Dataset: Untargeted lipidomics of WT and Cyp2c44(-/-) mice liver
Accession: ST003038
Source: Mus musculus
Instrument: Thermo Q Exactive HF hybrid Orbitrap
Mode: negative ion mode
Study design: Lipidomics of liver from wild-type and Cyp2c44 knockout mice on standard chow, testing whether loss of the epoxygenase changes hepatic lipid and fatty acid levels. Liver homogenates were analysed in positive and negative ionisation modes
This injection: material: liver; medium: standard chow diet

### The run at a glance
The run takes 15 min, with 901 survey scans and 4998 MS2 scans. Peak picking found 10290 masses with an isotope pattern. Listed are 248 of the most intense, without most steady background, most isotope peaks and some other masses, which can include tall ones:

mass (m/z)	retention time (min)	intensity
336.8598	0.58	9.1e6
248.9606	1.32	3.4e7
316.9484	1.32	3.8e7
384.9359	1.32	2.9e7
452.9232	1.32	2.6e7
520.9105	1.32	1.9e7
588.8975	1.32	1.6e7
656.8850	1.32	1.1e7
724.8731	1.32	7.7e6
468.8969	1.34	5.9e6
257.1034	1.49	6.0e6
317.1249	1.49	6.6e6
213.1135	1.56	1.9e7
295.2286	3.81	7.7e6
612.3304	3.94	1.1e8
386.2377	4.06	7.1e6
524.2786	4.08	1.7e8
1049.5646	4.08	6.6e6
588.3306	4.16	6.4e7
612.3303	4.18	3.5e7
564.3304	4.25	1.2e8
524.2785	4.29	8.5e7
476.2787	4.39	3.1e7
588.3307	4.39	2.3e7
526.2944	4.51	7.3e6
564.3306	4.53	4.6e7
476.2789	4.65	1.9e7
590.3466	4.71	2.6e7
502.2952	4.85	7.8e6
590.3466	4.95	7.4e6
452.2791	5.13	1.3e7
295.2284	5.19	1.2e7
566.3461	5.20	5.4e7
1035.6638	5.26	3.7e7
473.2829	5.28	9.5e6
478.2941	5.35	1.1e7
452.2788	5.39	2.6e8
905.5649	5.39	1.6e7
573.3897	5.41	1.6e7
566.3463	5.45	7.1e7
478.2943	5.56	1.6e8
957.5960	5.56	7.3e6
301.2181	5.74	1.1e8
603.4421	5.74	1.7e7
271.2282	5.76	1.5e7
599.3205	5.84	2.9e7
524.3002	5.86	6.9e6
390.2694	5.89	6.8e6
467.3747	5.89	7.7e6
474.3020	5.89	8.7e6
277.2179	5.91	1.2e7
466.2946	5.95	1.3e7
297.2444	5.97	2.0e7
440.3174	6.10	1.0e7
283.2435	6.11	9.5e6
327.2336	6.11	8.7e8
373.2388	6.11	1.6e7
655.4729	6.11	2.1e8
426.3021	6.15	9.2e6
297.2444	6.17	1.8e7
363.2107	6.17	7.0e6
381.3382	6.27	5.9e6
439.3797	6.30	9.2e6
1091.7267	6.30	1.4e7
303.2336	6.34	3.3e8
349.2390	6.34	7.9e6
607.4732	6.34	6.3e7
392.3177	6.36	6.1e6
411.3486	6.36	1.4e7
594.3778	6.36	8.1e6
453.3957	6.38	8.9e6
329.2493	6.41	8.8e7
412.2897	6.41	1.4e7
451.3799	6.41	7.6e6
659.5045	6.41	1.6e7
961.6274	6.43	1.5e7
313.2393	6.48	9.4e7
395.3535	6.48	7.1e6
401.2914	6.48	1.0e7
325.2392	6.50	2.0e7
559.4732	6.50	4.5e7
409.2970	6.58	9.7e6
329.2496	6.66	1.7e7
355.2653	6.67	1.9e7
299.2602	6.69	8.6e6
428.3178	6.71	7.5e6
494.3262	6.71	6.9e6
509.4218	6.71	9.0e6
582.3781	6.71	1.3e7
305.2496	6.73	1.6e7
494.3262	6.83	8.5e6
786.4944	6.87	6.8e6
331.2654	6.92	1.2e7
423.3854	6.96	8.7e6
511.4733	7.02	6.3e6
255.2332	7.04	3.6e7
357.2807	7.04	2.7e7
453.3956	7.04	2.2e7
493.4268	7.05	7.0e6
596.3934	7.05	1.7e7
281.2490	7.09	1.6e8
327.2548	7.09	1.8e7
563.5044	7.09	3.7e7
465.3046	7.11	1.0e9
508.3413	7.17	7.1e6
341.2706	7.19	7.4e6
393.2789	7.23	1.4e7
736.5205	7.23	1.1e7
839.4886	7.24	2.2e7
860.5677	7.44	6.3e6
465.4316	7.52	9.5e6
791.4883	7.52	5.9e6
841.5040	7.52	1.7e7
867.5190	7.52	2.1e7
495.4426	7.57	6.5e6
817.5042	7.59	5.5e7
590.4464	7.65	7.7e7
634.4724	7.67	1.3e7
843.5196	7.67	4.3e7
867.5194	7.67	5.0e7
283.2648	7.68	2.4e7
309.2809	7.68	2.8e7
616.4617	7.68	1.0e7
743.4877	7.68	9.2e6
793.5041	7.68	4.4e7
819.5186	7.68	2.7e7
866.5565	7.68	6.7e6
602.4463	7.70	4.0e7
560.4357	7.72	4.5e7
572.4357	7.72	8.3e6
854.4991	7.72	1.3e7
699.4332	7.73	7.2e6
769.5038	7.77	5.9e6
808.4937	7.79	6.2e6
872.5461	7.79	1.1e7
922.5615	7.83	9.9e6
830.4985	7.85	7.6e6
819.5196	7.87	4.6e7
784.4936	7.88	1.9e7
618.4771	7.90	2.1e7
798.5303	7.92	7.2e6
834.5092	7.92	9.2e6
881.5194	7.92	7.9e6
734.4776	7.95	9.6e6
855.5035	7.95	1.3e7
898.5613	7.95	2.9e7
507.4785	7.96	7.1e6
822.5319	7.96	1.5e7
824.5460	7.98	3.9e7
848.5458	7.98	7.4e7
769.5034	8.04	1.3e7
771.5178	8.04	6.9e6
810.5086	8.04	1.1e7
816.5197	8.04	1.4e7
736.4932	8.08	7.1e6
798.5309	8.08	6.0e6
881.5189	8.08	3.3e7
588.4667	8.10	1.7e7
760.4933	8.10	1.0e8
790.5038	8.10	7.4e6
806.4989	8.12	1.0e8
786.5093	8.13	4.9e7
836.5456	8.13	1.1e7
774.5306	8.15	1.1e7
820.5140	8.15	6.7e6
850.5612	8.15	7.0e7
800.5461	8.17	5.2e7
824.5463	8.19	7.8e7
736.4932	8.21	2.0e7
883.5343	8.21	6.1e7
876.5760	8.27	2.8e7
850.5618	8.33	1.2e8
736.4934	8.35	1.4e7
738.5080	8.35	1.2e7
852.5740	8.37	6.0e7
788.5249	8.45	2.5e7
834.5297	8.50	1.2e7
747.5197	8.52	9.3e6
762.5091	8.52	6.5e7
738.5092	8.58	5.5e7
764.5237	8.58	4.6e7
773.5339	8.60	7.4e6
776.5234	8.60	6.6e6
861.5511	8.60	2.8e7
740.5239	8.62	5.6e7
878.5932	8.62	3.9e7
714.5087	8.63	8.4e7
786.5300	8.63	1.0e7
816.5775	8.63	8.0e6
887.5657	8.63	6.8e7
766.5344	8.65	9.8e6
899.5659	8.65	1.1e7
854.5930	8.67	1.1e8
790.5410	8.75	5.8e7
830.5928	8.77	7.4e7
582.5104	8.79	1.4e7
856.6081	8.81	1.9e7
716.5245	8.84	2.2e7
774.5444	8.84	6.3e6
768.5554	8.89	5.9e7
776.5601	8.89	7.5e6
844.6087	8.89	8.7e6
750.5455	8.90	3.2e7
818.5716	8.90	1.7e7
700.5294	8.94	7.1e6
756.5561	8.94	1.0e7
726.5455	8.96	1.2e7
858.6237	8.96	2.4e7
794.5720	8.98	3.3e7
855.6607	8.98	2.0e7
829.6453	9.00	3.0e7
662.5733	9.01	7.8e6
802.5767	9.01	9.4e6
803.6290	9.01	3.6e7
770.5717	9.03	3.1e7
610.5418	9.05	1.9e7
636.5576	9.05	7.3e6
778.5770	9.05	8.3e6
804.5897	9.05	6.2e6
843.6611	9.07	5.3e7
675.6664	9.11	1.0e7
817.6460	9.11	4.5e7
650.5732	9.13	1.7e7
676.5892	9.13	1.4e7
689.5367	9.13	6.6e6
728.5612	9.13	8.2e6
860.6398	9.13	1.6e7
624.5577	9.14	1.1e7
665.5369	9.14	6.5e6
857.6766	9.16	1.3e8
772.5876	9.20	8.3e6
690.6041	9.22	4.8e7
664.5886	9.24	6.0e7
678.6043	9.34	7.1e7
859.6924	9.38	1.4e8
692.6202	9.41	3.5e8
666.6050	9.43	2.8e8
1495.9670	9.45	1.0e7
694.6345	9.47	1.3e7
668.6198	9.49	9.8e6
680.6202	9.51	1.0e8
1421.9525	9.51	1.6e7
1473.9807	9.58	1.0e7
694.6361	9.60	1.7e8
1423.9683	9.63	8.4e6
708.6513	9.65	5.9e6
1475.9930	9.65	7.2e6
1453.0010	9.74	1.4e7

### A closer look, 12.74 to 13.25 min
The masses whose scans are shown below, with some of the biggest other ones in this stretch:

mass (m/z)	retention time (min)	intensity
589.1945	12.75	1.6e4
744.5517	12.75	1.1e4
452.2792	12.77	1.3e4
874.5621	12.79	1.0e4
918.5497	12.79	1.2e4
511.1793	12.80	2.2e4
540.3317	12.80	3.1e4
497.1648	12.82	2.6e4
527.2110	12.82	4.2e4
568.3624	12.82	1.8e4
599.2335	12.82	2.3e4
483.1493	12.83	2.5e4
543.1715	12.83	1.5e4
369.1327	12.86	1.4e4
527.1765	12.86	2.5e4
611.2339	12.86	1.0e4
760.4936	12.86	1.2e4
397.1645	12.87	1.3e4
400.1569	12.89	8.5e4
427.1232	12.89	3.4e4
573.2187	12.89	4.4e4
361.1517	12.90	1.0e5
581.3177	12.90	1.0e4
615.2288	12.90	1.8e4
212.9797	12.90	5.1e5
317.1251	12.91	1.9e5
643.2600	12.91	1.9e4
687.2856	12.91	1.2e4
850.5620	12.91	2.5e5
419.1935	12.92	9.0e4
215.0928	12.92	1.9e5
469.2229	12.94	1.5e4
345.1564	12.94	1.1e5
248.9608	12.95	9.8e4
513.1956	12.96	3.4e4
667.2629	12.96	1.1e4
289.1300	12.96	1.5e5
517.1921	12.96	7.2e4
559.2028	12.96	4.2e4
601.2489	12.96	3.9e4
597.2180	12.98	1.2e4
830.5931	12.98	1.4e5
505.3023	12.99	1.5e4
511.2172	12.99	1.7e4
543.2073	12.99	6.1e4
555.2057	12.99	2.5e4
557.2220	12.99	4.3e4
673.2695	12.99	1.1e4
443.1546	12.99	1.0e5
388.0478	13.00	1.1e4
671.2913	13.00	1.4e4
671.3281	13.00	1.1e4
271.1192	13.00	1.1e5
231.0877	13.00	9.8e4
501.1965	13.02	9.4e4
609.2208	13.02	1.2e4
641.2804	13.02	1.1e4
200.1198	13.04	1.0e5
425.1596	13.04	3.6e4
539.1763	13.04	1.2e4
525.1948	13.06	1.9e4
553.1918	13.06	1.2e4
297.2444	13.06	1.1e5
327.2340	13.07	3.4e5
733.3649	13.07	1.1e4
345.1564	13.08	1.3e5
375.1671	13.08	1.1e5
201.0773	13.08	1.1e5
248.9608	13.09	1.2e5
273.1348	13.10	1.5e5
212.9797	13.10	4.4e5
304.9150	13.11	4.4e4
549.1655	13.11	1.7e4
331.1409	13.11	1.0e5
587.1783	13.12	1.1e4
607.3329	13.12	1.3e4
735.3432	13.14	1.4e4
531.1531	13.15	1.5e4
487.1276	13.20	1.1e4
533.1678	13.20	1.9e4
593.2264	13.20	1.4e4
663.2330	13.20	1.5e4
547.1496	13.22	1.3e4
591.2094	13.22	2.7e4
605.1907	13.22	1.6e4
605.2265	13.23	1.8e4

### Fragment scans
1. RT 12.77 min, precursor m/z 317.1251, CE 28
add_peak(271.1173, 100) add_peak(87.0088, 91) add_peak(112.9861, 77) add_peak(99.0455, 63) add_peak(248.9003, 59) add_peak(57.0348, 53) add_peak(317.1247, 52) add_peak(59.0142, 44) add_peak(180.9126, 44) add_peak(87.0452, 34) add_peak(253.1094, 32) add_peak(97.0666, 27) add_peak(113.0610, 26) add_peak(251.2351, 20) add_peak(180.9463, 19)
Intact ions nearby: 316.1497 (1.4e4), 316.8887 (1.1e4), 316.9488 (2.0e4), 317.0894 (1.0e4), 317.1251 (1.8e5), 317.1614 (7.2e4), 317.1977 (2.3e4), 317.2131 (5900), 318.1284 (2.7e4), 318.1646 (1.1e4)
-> Best ion formula, uncertain: C14H21O8-. Another ion of the same compound would help confirm this. Confidence 0.81.
Assigned peaks:
- 57.0348 = C3H5O-
- 59.0142 = C2H3O2-
- 87.0088 = C3H3O3-
- 87.0452 = C4H7O2-
- 97.0666 = C6H9O-
- 99.0455 = C5H7O2-
- 113.0610 = C6H9O2-
- 253.1094 = C13H17O5- (CH2O2 + H2O lost)
- 317.1247 = precursor

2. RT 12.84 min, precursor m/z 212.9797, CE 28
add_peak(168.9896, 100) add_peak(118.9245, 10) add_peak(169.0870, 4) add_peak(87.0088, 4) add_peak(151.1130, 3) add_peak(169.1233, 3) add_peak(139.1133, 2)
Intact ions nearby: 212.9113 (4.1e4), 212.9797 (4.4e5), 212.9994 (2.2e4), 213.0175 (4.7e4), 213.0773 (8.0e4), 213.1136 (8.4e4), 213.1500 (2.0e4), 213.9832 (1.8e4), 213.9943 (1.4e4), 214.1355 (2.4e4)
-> [M-H]- of C4HF7O2; best candidate, uncertain: PFBA, O=C(O)C(F)(F)C(F)(F)C(F)(F)F. Confidence 0.57. Likely class: Alkyl halides.
Assigned peaks:
- 168.9896 = C3F7- (CO2 lost)
Possible structures for C4HF7O2 [M-H]- (probability):
- 57% PFBA, O=C(O)C(F)(F)C(F)(F)C(F)(F)F
- 43% none of these

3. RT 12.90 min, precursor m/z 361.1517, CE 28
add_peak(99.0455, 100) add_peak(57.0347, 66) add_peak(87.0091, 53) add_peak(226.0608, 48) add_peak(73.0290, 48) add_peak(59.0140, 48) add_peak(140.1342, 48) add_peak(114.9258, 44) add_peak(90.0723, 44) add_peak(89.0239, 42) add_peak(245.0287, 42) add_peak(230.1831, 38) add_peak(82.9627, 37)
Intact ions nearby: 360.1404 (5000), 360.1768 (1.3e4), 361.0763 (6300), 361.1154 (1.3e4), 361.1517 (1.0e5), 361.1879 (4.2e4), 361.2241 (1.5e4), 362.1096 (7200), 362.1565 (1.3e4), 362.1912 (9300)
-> Best ion formula, uncertain: C16H25O9-. Confidence 0.65.
Assigned peaks:
- 57.0347 = C3H5O-
- 59.0140 = C2H3O2-
- 73.0290 = C3H5O2-
- 87.0091 = C3H3O3-
- 89.0239 = C3H5O3-
- 99.0455 = C5H7O2-

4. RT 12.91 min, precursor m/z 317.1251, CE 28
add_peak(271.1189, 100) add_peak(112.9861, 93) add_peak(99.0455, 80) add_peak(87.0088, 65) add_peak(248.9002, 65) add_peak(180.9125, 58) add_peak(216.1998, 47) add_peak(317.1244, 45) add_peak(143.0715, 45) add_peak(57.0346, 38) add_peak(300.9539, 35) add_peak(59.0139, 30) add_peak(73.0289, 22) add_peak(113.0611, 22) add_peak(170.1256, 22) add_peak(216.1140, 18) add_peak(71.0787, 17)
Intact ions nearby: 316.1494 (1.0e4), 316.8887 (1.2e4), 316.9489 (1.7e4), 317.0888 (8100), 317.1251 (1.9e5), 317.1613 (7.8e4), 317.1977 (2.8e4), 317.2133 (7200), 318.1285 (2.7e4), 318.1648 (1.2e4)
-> Composition C14H21O8-; not identified further. Another ion of the same compound would help confirm this. Confidence 0.97.
Assigned peaks:
- 57.0346 = C3H5O-
- 59.0139 = C2H3O2-
- 73.0289 = C3H5O2-
- 87.0088 = C3H3O3-
- 99.0455 = C5H7O2-
- 113.0611 = C6H9O2-
- 143.0715 = C7H11O3- (C7H10O5 lost)
- 271.1189 = C13H19O6- (CH2O2 lost)
- 317.1244 = precursor

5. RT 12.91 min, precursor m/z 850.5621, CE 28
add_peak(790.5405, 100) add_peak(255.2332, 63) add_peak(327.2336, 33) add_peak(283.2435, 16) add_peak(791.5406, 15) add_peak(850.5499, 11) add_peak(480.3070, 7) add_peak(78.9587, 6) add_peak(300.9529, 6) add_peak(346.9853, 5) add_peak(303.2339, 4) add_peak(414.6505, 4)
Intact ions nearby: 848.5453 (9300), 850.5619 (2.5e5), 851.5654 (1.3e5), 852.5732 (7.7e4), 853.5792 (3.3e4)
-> The fragments point to phosphatidylcholine: PC 16:0_22:6, C46H80NO8P, [M+HCOO]-. Chain lengths come from the fragments; sn-positions and double-bond positions are open.
Assigned peaks:
- 78.9587 = O3P-
- 255.2332 = C16H31O2-
- 283.2435 = C21H31-
- 303.2339 = C20H31O2-
- 327.2336 = C22H31O2-
- 790.5405 = C45H77NO8P- (C2H4O2 lost)

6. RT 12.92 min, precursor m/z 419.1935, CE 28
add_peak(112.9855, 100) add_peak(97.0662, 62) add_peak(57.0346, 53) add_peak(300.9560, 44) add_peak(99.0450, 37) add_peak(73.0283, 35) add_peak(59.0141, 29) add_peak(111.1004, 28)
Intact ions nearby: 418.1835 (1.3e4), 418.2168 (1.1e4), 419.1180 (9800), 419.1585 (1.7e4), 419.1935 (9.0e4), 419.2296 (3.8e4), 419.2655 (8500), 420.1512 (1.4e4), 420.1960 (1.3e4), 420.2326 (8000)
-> Best ion formula, uncertain: C19H31O10-. The call may need more than this one scan.

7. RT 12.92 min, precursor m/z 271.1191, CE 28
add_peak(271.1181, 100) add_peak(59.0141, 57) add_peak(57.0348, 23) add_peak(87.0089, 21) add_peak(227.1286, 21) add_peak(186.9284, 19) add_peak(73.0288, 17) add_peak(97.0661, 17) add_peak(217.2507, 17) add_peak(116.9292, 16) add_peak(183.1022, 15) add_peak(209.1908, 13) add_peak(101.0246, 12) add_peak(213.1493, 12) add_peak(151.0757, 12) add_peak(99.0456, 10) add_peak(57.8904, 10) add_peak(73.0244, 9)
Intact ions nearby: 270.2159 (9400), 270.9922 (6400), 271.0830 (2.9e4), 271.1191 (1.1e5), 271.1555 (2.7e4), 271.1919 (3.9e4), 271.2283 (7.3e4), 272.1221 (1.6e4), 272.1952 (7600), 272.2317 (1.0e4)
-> Composition C13H19O6-; not identified further. Confidence 1.00.
Assigned peaks:
- 57.0348 = C3H5O-
- 59.0141 = C2H3O2-
- 73.0288 = C3H5O2- (C10H14O4 lost)
- 87.0089 = C3H3O3- (C10H16O3 lost)
- 97.0661 = C6H9O- (C7H10O5 lost)
- 99.0456 = C5H7O2- (C8H12O4 lost)
- 101.0246 = C4H5O3- (C9H14O3 lost)
- 151.0757 = C9H11O2- (C4H8O4 lost)
- 183.1022 = C10H15O3- (C3H4O3 lost)
- 227.1286 = C12H19O4- (CO2 lost)
- 271.1181 = precursor

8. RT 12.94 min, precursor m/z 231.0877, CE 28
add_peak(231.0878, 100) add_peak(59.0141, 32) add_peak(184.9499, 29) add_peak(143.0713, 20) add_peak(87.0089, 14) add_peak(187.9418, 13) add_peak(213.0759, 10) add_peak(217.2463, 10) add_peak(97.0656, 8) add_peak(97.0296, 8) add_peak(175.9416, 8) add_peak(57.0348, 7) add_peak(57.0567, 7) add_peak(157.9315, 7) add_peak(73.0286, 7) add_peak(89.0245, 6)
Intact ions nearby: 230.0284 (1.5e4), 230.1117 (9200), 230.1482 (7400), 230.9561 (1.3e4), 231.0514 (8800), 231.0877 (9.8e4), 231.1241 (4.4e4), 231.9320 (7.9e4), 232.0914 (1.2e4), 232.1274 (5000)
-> Composition C10H15O6-; not identified further. This scan alone may not settle the call. Confidence 0.98.
Assigned peaks:
- 57.0348 = C3H5O- (C7H10O5 lost)
- 59.0141 = C2H3O2- (C8H12O4 lost)
- 87.0089 = C3H3O3- (C7H12O3 lost)
- 89.0245 = C3H5O3- (C7H10O3 lost)
- 97.0296 = C5H5O2- (C5H10O4 lost)
- 97.0656 = C6H9O- (C4H6O5 lost)
- 143.0713 = C7H11O3- (C3H4O3 lost)
- 231.0878 = precursor

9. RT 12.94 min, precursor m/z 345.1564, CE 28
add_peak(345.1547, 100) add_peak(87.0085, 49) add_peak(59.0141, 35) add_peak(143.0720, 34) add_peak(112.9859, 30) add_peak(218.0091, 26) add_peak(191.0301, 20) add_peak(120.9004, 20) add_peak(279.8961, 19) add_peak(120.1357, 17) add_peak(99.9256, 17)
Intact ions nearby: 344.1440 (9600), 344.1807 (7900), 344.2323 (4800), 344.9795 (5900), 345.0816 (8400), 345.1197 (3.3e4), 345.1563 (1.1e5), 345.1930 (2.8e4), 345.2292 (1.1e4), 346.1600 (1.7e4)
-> Best ion formula, uncertain: C16H25O8-.

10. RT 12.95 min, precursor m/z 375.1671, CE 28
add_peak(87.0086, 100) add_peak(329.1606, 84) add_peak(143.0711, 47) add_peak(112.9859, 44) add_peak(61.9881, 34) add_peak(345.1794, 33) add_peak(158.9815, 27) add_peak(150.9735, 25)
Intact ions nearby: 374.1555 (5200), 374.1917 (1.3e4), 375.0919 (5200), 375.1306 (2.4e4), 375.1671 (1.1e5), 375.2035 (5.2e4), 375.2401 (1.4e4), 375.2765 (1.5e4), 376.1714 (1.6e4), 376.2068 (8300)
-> Composition C17H27O9-; not identified further. This scan alone may not settle the call. Confidence 0.92. The spectrum may be mixed.
Assigned peaks:
- 87.0086 = C3H3O3-
- 143.0711 = C7H11O3-
- 329.1606 = C16H25O7- (CH2O2 lost)

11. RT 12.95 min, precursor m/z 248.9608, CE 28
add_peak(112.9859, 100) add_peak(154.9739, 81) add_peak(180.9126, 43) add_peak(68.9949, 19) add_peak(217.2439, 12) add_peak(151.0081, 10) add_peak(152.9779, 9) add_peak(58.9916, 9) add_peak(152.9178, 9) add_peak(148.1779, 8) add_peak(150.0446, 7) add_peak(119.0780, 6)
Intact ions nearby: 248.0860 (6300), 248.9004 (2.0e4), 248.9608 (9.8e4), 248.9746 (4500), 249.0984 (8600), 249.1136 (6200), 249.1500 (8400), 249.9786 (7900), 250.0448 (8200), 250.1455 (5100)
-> Reads as inorganic or metal-containing ion. Confidence 0.80.

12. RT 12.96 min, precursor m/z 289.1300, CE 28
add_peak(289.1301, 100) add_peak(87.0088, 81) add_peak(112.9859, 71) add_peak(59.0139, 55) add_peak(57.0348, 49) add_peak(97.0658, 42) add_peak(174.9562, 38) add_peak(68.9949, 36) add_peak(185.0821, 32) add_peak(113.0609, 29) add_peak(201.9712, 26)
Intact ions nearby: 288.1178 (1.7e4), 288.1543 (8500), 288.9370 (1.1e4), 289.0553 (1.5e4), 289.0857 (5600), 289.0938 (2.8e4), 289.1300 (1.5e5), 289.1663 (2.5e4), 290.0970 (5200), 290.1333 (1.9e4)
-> Best ion formula, uncertain: C13H21O7-. Another ion of the same compound would help confirm this. Confidence 0.88.
Assigned peaks:
- 57.0348 = C3H5O-
- 59.0139 = C2H3O2-
- 87.0088 = C3H3O3-
- 97.0658 = C6H9O- (C7H12O6 lost)
- 113.0609 = C6H9O2- (C7H12O5 lost)
- 185.0821 = C9H13O4- (C4H8O3 lost)
- 289.1301 = precursor

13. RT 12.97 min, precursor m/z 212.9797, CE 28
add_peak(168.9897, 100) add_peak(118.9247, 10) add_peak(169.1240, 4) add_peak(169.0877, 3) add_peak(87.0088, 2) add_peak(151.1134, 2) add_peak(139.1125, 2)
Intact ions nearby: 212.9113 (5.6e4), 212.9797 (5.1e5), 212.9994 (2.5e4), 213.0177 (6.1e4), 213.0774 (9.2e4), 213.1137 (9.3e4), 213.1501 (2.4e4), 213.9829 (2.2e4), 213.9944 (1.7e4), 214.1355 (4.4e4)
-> [M-H]- of C4HF7O2; best candidate, uncertain: PFBA, O=C(O)C(F)(F)C(F)(F)C(F)(F)F. Confidence 0.57.
Assigned peaks:
- 168.9897 = C3F7- (CO2 lost)
Possible structures for C4HF7O2 [M-H]- (probability):
- 57% PFBA, O=C(O)C(F)(F)C(F)(F)C(F)(F)F
- 43% none of these

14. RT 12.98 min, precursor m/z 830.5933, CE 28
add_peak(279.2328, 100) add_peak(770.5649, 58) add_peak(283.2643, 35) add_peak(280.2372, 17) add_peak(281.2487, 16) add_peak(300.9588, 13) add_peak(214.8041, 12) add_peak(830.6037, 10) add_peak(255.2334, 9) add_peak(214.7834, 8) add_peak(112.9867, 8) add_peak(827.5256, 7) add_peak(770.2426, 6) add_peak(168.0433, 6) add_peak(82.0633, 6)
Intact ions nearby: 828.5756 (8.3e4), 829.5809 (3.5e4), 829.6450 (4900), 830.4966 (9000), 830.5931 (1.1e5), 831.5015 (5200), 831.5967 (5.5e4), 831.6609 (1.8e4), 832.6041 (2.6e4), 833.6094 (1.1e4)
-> Best ion formula, uncertain: C45H85NO10P-. The call may need more than this one scan. Confidence 0.74.
Assigned peaks:
- 168.0433 = C4H11NO4P-
- 255.2334 = C16H31O2-
- 279.2328 = C18H31O2-
- 281.2487 = C18H33O2-
- 283.2643 = C18H35O2-

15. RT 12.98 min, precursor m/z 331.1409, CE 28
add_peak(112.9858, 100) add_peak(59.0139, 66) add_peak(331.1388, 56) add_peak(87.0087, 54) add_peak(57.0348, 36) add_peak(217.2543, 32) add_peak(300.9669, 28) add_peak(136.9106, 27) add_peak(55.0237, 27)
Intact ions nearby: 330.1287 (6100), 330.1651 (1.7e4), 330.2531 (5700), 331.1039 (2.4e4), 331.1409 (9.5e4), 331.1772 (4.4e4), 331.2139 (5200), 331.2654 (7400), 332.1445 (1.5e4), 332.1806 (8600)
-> Best ion formula, uncertain: C15H23O8-. This scan alone may not settle the call.

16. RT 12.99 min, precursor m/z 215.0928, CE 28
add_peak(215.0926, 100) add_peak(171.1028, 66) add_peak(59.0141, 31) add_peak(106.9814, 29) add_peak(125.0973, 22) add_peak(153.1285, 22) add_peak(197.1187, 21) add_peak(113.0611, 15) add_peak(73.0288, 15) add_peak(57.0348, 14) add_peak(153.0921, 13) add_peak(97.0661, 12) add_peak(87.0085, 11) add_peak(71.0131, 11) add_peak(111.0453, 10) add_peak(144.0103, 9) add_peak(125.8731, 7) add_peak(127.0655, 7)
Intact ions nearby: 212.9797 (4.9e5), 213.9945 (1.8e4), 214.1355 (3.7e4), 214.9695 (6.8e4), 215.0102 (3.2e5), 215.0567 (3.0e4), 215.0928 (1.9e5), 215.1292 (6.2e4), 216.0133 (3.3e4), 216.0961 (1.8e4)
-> Composition C10H15O5-; not identified further. Confidence 1.00.
Assigned peaks:
- 57.0348 = C3H5O- (C7H10O4 lost)
- 59.0141 = C2H3O2- (C8H12O3 lost)
- 71.0131 = C3H3O2- (C7H12O3 lost)
- 73.0288 = C3H5O2- (C7H10O3 lost)
- 87.0085 = C3H3O3- (C7H12O2 lost)
- 97.0661 = C6H9O- (C4H6O4 lost)
- 111.0453 = C6H7O2- (C4H8O3 lost)
- 113.0611 = C6H9O2- (C4H6O3 lost)
- 125.0973 = C8H13O- (C2H2O4 lost)
- 153.0921 = C9H13O2- (CH2O3 lost)
- 171.1028 = C9H15O3- (CO2 lost)
- 215.0926 = precursor

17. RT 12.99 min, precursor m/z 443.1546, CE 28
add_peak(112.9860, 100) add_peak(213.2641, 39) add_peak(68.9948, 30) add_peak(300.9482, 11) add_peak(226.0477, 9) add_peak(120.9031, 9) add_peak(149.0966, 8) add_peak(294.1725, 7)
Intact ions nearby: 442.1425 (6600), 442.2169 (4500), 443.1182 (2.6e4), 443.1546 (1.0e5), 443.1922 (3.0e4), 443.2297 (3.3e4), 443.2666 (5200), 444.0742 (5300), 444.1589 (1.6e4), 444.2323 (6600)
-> Best ion formula, uncertain: C18H28NaO11-. Another ion of the same compound would help confirm this. Confidence 0.62.
Assigned peaks:
- 112.9860 = C2H2NaO4-
- 149.0966 = C10H13O-

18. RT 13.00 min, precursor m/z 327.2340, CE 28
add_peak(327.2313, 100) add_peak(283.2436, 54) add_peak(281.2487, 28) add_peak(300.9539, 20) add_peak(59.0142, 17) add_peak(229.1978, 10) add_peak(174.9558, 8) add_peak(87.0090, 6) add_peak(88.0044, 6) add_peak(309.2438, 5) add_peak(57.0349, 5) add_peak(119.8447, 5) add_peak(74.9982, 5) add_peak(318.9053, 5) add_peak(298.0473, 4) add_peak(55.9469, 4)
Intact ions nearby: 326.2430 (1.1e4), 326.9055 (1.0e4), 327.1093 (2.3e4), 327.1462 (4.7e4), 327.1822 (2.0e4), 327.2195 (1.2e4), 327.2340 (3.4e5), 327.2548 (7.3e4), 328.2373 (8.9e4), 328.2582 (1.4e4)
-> Neutral losses: CO2 to 283.2436. By mass alone: 87.0090 C3H3O3-, 59.0142 C2H3O2-, 57.0349 C3H5O-.

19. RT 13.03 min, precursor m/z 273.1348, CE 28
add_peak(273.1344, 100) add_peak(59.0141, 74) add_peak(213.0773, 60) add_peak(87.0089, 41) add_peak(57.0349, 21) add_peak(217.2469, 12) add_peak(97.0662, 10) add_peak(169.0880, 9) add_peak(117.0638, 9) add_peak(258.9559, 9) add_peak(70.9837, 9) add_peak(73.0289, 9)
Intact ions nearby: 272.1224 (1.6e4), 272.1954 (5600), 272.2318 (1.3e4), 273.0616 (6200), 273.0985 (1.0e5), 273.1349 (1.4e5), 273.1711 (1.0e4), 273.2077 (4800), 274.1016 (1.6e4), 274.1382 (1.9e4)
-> Composition C13H21O6-; not identified further. Confidence 1.00.
Assigned peaks:
- 57.0349 = C3H5O-
- 59.0141 = C2H3O2-
- 73.0289 = C3H5O2-
- 87.0089 = C3H3O3- (C10H18O3 lost)
- 97.0662 = C6H9O- (C7H12O5 lost)
- 169.0880 = C9H13O3- (C4H8O3 lost)
- 213.0773 = C10H13O5- (C3H8O lost)
- 273.1344 = precursor

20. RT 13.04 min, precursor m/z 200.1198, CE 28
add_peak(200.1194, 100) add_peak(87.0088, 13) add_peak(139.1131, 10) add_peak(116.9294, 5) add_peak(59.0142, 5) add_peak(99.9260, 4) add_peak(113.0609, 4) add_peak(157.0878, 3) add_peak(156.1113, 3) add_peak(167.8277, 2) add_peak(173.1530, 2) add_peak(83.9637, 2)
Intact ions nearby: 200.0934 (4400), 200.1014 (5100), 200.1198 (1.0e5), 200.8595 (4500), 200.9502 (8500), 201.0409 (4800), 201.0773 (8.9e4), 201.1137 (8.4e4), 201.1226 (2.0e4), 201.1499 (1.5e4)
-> By mass alone: 139.1131 C9H15O-.

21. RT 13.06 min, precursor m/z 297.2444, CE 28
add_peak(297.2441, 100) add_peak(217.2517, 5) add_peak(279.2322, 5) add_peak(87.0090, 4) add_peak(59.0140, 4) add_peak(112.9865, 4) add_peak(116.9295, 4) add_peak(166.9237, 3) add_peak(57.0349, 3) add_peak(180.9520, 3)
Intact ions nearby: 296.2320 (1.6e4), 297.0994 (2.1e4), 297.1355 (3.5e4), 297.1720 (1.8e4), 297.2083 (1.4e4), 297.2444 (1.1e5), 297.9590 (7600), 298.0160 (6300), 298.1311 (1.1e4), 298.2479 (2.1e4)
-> Best ion formula, uncertain: C18H33O3-.

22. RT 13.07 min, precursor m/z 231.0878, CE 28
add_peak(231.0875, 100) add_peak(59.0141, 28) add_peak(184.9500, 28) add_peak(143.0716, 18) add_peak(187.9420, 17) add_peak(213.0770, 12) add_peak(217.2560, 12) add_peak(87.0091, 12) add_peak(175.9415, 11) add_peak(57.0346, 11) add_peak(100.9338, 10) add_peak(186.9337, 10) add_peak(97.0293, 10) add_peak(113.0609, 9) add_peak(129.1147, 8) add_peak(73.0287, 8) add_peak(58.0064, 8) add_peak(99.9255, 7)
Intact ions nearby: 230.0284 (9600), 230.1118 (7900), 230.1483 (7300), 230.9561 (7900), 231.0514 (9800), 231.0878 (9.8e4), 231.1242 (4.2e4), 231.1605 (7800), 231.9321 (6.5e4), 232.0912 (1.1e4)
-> Composition C10H15O6-; not identified further. This scan alone may not settle the call. Confidence 0.97.
Assigned peaks:
- 57.0346 = C3H5O- (C7H10O5 lost)
- 59.0141 = C2H3O2- (C8H12O4 lost)
- 73.0287 = C3H5O2- (C7H10O4 lost)
- 87.0091 = C3H3O3- (C7H12O3 lost)
- 97.0293 = C5H5O2- (C5H10O4 lost)
- 113.0609 = C6H9O2- (C4H6O4 lost)
- 143.0716 = C7H11O3- (C3H4O3 lost)
- 213.0770 = C10H13O5- (H2O lost)
- 231.0875 = precursor

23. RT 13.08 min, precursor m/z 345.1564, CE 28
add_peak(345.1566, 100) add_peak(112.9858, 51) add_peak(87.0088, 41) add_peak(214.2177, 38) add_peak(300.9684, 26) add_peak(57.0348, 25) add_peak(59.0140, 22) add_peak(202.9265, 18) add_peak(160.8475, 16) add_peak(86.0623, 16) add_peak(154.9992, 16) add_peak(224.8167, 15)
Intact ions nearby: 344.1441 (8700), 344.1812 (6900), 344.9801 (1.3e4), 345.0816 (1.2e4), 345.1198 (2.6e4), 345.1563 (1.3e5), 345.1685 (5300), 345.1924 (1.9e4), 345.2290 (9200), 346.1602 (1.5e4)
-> Best ion formula, uncertain: C16H25O8-. This scan alone may not settle the call.

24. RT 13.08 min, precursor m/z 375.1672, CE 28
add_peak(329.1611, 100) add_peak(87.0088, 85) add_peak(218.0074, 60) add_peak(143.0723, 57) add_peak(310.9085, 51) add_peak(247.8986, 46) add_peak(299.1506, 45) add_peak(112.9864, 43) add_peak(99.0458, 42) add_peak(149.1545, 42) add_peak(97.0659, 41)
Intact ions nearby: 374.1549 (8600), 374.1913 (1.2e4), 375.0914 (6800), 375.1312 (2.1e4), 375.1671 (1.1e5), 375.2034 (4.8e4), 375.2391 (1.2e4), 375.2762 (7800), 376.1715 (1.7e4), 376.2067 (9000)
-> Best ion formula, uncertain: C17H27O9-. Confidence 0.74.
Assigned peaks:
- 87.0088 = C3H3O3-
- 97.0659 = C6H9O-
- 99.0458 = C5H7O2-
- 143.0723 = C7H11O3-
- 218.0074 = C7H6O8-•
- 299.1506 = C15H23O6- (C2H4O3 lost)
- 329.1611 = C16H25O7- (CH2O2 lost)

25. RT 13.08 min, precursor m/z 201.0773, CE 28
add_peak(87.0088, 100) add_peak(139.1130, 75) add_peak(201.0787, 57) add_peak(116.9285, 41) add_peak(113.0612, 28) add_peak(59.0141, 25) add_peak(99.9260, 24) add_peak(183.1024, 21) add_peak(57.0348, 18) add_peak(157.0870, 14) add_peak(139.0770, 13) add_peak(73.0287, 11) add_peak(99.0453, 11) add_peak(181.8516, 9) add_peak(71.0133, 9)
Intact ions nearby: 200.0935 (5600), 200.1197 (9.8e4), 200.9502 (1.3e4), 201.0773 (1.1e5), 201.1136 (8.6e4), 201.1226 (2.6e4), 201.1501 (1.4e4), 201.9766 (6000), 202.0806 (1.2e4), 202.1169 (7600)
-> Best ion formula, uncertain: C9H13O5-. The call may need more than this one scan. Confidence 0.71. The spectrum may be mixed.
Assigned peaks:
- 57.0348 = C3H5O- (C6H8O4 lost)
- 59.0141 = C2H3O2- (C7H10O3 lost)
- 71.0133 = C3H3O2- (C6H10O3 lost)
- 73.0287 = C3H5O2- (C6H8O3 lost)
- 87.0088 = C3H3O3- (C6H10O2 lost)
- 99.0453 = C5H7O2- (C4H6O3 lost)
- 113.0612 = C6H9O2- (C3H4O3 lost)
- 139.0770 = C8H11O2- (CH2O3 lost)
- 157.0870 = C8H13O3- (CO2 lost)
- 201.0787 = precursor

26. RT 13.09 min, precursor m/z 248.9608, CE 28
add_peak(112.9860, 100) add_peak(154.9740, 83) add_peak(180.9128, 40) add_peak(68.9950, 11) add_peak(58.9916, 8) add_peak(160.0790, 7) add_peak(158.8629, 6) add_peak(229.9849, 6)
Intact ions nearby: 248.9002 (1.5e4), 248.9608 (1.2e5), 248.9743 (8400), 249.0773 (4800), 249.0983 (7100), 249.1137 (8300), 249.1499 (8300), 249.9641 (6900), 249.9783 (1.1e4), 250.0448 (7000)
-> Reads as inorganic or metal-containing ion. Confidence 0.80.

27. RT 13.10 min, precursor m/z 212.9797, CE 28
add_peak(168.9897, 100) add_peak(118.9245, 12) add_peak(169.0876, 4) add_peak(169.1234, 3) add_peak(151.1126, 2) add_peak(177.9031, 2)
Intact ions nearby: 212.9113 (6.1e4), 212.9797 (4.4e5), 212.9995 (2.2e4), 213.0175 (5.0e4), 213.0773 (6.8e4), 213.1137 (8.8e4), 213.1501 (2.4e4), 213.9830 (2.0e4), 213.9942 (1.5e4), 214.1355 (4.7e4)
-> [M-H]- of C4HF7O2; best candidate, uncertain: PFBA, O=C(O)C(F)(F)C(F)(F)C(F)(F)F. Confidence 0.57.
Assigned peaks:
- 168.9897 = C3F7- (CO2 lost)
Possible structures for C4HF7O2 [M-H]- (probability):
- 57% PFBA, O=C(O)C(F)(F)C(F)(F)C(F)(F)F
- 43% none of these

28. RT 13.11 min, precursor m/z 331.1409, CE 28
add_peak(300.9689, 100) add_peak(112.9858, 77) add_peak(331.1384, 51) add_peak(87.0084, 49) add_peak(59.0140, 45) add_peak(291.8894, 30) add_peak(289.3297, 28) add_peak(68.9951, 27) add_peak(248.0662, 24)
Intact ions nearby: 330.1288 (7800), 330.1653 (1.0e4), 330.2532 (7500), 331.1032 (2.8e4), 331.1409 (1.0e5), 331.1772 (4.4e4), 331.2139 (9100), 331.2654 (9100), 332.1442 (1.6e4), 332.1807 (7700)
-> Best ion formula, uncertain: C15H23O8-. This scan alone may not settle the call. Much of the strong signal is not assigned to this ion. The spectrum may be mixed.

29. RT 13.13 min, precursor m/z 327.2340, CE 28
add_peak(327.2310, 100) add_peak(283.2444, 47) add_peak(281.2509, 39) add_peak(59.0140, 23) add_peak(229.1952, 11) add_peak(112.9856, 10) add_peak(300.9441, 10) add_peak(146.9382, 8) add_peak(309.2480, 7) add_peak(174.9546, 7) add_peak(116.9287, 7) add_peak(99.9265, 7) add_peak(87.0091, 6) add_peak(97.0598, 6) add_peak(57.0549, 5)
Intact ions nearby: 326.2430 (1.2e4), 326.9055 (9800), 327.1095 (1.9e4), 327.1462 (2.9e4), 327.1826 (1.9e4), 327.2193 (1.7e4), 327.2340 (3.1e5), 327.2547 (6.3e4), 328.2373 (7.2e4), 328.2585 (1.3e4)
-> Neutral losses: CO2 to 283.2444. By mass alone: 87.0091 C3H3O3-, 59.0140 C2H3O2-.

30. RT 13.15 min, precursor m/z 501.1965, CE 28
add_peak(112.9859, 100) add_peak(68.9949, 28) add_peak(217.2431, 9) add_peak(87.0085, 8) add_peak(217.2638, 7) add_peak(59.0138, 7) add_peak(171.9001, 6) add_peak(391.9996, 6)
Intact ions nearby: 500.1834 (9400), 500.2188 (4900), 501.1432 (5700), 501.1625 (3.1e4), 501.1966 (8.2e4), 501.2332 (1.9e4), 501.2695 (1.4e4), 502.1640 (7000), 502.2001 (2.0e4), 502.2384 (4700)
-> By mass alone: 87.0085 C3H3O3-, 59.0138 C2H3O2-.

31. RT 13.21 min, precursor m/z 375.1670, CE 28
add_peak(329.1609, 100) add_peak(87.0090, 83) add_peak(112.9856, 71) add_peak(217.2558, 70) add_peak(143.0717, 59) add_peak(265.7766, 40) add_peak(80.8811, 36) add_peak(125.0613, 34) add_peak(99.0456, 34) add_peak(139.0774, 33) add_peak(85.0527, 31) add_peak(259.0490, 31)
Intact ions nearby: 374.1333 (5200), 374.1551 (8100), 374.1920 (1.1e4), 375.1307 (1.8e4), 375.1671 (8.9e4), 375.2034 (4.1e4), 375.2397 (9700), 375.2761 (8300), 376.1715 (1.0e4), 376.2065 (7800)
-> Best ion formula, uncertain: C17H27O9-. Confidence 0.80. The spectrum may be mixed.
Assigned peaks:
- 87.0090 = C3H3O3-
- 99.0456 = C5H7O2-
- 125.0613 = C7H9O2-
- 139.0774 = C8H11O2-
- 143.0717 = C7H11O3-
- 329.1609 = C16H25O7- (CH2O2 lost)

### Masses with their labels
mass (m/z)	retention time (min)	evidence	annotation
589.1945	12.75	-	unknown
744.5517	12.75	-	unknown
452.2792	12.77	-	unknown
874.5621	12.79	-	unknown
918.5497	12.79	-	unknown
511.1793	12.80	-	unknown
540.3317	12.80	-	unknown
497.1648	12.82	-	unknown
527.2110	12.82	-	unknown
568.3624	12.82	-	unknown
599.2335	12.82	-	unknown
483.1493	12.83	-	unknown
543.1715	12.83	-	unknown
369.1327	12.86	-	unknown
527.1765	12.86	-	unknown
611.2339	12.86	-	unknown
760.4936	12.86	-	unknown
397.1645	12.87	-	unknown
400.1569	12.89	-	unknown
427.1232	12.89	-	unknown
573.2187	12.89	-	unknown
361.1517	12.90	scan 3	tentatively C16H25O9-
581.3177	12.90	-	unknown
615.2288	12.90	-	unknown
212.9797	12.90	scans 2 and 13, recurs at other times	tentatively PFBA, C4HF7O2 [M-H]-, usually a lab contaminant (perhaps background, or a peak's tail)
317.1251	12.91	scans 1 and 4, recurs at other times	tentatively C14H21O8- (perhaps background, or a peak's tail)
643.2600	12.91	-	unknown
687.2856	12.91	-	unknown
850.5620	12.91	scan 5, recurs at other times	PC 16:0_22:6, C46H80NO8P [M+HCOO]- (perhaps background, or a peak's tail)
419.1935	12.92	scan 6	tentatively C19H31O10-
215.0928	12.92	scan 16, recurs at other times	C10H15O5- (perhaps background, or a peak's tail)
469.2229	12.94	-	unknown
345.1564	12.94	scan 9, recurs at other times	tentatively C16H25O8- (perhaps background, or a peak's tail)
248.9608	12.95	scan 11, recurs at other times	probably an inorganic or metal-containing ion (perhaps background, or a peak's tail)
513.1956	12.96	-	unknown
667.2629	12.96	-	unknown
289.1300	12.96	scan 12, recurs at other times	tentatively C13H21O7- (perhaps background, or a peak's tail)
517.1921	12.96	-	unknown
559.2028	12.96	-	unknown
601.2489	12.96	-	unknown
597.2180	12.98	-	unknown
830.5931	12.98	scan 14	tentatively C45H85NO10P-
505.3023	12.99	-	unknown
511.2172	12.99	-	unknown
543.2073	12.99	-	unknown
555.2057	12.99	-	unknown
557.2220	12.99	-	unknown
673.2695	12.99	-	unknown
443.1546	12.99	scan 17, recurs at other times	tentatively C18H28NaO11- (perhaps background, or a peak's tail)
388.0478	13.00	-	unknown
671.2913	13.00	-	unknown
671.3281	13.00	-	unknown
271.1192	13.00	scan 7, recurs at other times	C13H19O6- (perhaps background, or a peak's tail)
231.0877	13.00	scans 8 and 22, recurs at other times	probably C10H15O6- (perhaps background, or a peak's tail)
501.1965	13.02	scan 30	unknown
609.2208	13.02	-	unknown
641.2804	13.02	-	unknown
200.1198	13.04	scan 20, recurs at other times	unknown (perhaps background, or a peak's tail)
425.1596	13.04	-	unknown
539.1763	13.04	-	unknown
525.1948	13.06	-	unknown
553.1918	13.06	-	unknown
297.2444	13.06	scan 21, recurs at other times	tentatively C18H33O3- (perhaps background, or a peak's tail)
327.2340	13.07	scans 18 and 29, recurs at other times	unknown (perhaps background, or a peak's tail)
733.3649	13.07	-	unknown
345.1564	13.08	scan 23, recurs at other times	tentatively C16H25O8- (perhaps background, or a peak's tail)
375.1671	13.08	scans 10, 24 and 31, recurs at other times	probably C17H27O9- (the spectrum may be mixed) (perhaps background, or a peak's tail)
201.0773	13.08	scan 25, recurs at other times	tentatively C9H13O5- (the spectrum may be mixed) (perhaps background, or a peak's tail)
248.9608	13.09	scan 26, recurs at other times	probably an inorganic or metal-containing ion (perhaps background, or a peak's tail)
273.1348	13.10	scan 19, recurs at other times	C13H21O6- (perhaps background, or a peak's tail)
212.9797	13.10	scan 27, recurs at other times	tentatively PFBA, C4HF7O2 [M-H]-, usually a lab contaminant (perhaps background, or a peak's tail)
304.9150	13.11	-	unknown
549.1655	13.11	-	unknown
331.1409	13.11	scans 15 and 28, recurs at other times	tentatively C15H23O8- (perhaps background, or a peak's tail)
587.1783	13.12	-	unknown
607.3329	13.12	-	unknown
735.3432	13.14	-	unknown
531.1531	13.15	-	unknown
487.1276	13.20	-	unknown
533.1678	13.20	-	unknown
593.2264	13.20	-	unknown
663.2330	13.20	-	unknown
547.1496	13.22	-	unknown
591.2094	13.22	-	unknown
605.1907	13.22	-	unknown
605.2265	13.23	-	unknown